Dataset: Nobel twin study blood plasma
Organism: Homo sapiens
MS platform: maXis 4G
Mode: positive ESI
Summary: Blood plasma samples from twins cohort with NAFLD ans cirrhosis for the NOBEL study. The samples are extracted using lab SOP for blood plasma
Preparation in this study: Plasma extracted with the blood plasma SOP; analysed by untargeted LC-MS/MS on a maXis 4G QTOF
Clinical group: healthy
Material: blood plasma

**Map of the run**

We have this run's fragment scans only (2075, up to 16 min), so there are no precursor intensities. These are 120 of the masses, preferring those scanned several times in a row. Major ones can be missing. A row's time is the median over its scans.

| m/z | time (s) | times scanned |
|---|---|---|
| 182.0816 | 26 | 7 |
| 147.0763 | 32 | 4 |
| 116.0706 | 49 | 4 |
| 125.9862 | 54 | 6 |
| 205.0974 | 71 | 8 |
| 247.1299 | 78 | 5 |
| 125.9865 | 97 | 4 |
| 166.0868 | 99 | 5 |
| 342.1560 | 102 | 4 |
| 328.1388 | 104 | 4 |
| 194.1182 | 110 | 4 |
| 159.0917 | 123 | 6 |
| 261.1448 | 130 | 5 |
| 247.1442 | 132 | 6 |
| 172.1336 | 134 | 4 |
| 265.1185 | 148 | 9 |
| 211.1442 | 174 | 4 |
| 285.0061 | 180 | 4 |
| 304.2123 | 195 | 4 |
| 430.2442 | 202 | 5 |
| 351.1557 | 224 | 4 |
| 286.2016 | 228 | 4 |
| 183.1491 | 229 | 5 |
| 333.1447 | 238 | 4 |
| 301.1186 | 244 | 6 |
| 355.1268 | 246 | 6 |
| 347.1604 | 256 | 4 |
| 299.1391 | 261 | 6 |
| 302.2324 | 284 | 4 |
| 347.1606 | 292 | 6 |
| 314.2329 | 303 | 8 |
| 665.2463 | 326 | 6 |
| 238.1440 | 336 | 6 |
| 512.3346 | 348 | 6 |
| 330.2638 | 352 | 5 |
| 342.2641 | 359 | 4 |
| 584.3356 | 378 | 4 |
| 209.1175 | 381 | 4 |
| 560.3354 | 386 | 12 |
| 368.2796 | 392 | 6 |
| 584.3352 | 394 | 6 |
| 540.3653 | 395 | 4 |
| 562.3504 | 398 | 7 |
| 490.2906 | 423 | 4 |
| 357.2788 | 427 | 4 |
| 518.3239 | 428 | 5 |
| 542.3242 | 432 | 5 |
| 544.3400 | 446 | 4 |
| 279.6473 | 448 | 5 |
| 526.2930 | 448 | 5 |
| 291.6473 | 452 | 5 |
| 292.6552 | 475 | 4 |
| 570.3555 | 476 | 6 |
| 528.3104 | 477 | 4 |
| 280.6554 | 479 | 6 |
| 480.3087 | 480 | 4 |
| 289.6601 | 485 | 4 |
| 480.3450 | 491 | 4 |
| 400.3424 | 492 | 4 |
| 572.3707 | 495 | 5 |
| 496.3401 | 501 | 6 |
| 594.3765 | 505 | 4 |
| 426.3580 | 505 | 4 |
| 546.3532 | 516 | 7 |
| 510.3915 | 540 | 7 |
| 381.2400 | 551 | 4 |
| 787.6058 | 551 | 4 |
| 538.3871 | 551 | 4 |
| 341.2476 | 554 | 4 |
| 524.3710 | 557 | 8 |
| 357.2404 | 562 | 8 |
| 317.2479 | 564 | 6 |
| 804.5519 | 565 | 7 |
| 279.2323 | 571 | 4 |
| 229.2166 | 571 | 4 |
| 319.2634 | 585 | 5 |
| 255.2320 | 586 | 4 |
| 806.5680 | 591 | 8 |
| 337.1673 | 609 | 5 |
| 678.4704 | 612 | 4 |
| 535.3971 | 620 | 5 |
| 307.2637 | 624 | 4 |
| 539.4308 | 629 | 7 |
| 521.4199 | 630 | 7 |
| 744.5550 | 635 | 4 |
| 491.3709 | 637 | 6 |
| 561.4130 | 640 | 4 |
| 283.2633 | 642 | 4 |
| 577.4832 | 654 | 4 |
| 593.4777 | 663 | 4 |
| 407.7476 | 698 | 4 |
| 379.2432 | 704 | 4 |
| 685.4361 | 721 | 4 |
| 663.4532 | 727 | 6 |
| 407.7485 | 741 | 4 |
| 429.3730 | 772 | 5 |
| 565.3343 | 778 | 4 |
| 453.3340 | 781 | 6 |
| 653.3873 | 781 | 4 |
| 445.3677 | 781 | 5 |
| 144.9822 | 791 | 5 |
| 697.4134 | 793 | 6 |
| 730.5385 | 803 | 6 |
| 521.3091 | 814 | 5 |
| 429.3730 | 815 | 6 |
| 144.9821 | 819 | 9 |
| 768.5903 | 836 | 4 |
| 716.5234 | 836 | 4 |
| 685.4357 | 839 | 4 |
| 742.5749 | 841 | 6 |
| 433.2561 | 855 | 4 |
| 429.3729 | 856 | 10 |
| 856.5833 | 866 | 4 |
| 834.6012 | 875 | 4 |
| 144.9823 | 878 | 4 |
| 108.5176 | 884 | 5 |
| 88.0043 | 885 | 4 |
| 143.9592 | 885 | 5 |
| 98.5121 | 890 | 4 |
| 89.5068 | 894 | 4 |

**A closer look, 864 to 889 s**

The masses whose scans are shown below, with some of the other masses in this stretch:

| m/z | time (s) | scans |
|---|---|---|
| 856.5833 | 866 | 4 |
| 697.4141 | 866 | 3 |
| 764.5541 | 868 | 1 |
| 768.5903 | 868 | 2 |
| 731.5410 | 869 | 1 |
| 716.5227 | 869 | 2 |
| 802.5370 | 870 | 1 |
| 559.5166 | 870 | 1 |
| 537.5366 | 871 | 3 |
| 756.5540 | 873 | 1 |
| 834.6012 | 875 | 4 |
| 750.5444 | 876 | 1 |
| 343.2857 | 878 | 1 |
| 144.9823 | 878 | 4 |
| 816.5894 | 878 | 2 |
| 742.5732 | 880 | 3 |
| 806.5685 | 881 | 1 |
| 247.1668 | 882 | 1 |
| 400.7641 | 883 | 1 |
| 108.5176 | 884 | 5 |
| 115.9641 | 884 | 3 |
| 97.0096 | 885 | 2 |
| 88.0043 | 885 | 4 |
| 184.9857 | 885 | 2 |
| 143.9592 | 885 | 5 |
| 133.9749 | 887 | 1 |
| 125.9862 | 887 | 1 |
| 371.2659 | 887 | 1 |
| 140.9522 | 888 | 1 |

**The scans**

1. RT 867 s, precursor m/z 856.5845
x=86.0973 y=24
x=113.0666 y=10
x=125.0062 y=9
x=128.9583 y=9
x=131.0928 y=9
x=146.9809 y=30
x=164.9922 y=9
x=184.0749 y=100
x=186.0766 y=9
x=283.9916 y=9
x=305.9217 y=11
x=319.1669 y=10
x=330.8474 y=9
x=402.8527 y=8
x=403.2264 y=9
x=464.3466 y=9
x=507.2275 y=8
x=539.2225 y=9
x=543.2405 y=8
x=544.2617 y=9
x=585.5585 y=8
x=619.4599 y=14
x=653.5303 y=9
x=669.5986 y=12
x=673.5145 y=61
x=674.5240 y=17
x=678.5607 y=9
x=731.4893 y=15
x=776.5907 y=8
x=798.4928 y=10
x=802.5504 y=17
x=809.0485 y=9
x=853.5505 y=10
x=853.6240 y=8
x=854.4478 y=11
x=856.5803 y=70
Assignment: A weak lead: PC 42:8;O, C50H84NO9P, [M+H-H2O]+. Confidence 0.58.
Peak formulas, by exact mass:
86.0973 = C5H12N+
184.0749 = C12H10NO+
319.1669 = C15H28O5P+
403.2264 = C27H31O3+
585.5585 = C40H73O2+
653.5303 = C46H69O2+
669.5986 = C48H77O+ (C2H6NO7P lost)
673.5145 = C38H74O7P+ (C12H9NO lost)
731.4893 = C42H70NO7P+•
856.5803 = C50H83NO8P+ (precursor)

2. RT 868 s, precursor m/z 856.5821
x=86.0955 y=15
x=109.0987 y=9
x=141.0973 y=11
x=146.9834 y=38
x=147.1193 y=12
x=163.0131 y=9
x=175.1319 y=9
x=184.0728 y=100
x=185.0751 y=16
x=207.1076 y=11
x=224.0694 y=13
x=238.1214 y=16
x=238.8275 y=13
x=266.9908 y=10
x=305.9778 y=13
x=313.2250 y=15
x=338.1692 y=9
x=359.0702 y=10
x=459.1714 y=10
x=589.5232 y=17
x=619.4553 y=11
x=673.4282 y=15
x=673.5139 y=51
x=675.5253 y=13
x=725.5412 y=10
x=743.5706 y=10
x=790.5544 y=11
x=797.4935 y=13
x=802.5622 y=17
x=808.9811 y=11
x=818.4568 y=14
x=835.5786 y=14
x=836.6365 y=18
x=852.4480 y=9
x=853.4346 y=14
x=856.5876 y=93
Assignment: Ion formula probably C48H84NNaO8P+. This scan alone may not settle the call. Confidence 0.72.
Peak formulas, by exact mass:
86.0955 = C5H12N+
146.9834 = C4H4O4P+
163.0131 = C3H9NaO4P+
175.1319 = C9H19O3+
305.9778 = C10H6NNaO7P+
338.1692 = C12H30NNaO6P+
589.5232 = C41H67NO+•
856.5876 = C48H84NNaO8P+ (precursor)

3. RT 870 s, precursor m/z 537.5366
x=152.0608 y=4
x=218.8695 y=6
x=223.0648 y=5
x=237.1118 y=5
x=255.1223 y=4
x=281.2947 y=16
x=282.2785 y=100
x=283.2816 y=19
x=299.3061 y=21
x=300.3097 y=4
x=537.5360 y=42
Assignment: Likely formula C34H68N2O2 ([M+H]+, ion C34H69N2O2+). This scan alone may not settle the call. Confidence 0.77.
Peak formulas, by exact mass:
281.2947 = C18H37N2+
282.2785 = C18H36NO+
299.3061 = C18H39N2O+
537.5360 = C34H69N2O2+ (precursor)
Chance of each structure for C34H68N2O2 [M+H]+:
N-[2-(hexadecanoylamino)ethyl]hexadecanamide, CCCCCCCCCCCCCCCC(=O)NCCNC(=O)CCCCCCCCCCCCCCC, p=23%
2-hexyl-N-[2-(2-hexyldecanoylamino)ethyl]decanamide, CCCCCCCCC(CCCCCC)C(=O)NCCNC(=O)C(CCCCCC)CCCCCCCC, p=4%
something else, p=73%

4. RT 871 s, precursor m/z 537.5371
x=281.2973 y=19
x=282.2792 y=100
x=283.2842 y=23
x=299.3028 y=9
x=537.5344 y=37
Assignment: Likely formula C34H68N2O2 ([M+H]+, ion C34H69N2O2+). This scan alone may not settle the call. Confidence 0.77.
Peak formulas, by exact mass:
282.2792 = C18H36NO+
537.5344 = C34H69N2O2+ (precursor)
Chance of each structure for C34H68N2O2 [M+H]+:
N-[2-(hexadecanoylamino)ethyl]hexadecanamide, CCCCCCCCCCCCCCCC(=O)NCCNC(=O)CCCCCCCCCCCCCCC, p=23%
2-hexyl-N-[2-(2-hexyldecanoylamino)ethyl]decanamide, CCCCCCCCC(CCCCCC)C(=O)NCCNC(=O)C(CCCCCC)CCCCCCCC, p=4%
something else, p=73%

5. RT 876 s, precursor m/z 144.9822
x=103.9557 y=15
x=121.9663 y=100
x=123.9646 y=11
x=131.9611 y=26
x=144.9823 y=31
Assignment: Reads as inorganic or metal-containing ion. This scan alone may not settle the call. Confidence 0.77.

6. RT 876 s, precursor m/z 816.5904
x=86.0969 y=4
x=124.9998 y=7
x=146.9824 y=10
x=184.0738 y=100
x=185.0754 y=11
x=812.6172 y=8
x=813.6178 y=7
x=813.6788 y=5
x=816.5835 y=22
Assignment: A weak lead: PC O-40:8, C48H82NO7P, [M+H]+. This scan alone may not settle the call. Confidence 0.69.
Peak formulas, by exact mass:
86.0969 = C5H12N+
124.9998 = C2H6O4P+
184.0738 = C5H15NO4P+
816.5835 = C48H83NO7P+ (precursor)

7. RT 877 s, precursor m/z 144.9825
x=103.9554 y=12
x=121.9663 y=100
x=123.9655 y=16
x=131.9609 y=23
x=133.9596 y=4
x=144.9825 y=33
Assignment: Reads as inorganic or metal-containing ion. Confidence 0.80.

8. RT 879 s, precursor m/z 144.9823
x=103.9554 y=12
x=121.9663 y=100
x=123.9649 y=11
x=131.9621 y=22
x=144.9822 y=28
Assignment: Reads as inorganic or metal-containing ion. This scan alone may not settle the call. Confidence 0.73.

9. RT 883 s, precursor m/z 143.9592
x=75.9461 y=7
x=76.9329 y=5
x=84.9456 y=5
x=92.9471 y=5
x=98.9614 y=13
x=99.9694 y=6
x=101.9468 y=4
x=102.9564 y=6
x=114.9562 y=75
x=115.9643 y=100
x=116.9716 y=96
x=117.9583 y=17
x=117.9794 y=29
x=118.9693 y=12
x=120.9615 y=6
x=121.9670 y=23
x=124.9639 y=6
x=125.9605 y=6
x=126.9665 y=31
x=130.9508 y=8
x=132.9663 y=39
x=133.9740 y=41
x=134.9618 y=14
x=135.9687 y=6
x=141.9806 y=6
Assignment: Reads as inorganic or metal-containing ion. Confidence 0.80.

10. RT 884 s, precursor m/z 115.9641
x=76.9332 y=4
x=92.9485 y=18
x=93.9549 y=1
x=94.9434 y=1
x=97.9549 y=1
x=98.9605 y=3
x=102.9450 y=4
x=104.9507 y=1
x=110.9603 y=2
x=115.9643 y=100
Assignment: Reads as inorganic or metal-containing ion. Confidence 0.80.

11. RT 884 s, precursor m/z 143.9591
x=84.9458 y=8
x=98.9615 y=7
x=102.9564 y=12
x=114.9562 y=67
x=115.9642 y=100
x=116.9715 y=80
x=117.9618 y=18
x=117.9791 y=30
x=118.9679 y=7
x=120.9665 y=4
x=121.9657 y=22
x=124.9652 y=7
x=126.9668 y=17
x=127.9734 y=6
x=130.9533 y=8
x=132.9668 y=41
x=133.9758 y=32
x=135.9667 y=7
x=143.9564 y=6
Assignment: Reads as inorganic or metal-containing ion. Confidence 0.80.

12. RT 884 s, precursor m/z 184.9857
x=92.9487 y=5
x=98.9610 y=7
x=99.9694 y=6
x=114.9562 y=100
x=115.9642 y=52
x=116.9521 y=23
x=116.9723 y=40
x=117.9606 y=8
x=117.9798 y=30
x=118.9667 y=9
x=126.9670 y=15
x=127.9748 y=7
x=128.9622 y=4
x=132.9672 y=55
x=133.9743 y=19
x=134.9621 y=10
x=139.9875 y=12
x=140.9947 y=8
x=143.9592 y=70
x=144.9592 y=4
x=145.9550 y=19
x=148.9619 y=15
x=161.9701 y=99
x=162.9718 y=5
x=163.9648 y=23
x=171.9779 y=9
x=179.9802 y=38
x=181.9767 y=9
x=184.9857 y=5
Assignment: Reads as inorganic or metal-containing ion. This scan alone may not settle the call. Confidence 0.78.

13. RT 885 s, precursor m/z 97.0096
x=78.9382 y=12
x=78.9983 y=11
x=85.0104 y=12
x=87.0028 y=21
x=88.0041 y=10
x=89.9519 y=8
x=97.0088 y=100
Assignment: Ion formula probably C2H3F2O2+.

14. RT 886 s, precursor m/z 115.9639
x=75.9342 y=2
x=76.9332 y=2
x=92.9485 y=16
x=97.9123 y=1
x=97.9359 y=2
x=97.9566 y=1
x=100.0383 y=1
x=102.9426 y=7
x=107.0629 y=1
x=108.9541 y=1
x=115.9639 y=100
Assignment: Reads as inorganic or metal-containing ion. Confidence 0.80.

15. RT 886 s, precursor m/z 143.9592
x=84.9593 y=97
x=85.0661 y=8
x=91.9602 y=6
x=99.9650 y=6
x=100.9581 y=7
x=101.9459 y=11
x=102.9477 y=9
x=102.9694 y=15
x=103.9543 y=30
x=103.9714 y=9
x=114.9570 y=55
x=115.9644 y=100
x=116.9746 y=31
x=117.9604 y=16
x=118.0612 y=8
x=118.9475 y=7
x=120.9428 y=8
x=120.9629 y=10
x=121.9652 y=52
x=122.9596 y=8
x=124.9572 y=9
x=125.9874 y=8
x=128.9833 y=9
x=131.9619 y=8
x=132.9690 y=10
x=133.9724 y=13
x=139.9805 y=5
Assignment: Reads as inorganic or metal-containing ion. Confidence 0.80.

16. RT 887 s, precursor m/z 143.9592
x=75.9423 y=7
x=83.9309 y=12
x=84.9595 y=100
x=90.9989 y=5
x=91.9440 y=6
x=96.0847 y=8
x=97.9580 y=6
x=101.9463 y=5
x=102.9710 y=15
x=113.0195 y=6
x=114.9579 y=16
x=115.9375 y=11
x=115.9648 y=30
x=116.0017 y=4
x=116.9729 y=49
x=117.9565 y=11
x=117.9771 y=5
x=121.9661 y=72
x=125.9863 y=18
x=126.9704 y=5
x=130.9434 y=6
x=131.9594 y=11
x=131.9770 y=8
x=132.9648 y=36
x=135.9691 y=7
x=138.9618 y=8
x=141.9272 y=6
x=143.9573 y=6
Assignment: Reads as inorganic or metal-containing ion. Confidence 0.80.

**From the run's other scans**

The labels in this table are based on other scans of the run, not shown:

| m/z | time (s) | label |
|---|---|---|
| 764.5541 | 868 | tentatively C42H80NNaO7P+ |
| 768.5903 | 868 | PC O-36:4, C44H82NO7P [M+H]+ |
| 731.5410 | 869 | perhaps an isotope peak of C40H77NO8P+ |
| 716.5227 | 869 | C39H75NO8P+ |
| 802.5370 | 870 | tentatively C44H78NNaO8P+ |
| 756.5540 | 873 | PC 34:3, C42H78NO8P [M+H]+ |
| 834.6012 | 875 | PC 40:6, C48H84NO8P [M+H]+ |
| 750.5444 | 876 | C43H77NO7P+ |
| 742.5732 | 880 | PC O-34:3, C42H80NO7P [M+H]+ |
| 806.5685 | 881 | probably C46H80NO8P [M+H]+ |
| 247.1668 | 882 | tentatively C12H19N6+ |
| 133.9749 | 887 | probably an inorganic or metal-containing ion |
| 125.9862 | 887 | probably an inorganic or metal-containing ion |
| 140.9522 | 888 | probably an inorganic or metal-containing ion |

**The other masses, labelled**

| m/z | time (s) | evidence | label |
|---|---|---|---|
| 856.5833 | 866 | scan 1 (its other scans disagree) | tentatively PC 42:8;O, C50H84NO9P [M+H-H2O]+ |
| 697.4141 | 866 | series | likely a PEG-type polymer or detergent, in a series with steps of C2H4O |
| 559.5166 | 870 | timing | probably [M+Na]+ of the molecule that gives 537.5366 (C34H68N2O2) |
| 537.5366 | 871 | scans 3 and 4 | probably C34H68N2O2 [M+H]+ |
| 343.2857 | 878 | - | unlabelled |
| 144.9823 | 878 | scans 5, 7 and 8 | probably an inorganic or metal-containing ion |
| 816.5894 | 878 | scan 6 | tentatively PC O-40:8, C48H82NO7P [M+H]+ |
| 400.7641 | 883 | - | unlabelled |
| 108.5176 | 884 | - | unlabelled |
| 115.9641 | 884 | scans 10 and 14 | probably an inorganic or metal-containing ion |
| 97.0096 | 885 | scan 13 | tentatively C2H3F2O2+ |
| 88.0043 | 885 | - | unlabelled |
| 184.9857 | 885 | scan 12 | probably an inorganic or metal-containing ion |
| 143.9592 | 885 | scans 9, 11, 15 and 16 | probably an inorganic or metal-containing ion |
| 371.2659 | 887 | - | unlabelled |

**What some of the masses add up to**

- At 871 s, 2 masses probably come from one molecule, C34H68N2O2: 537.5366 [M+H]+ and 559.5166 [M+Na]+.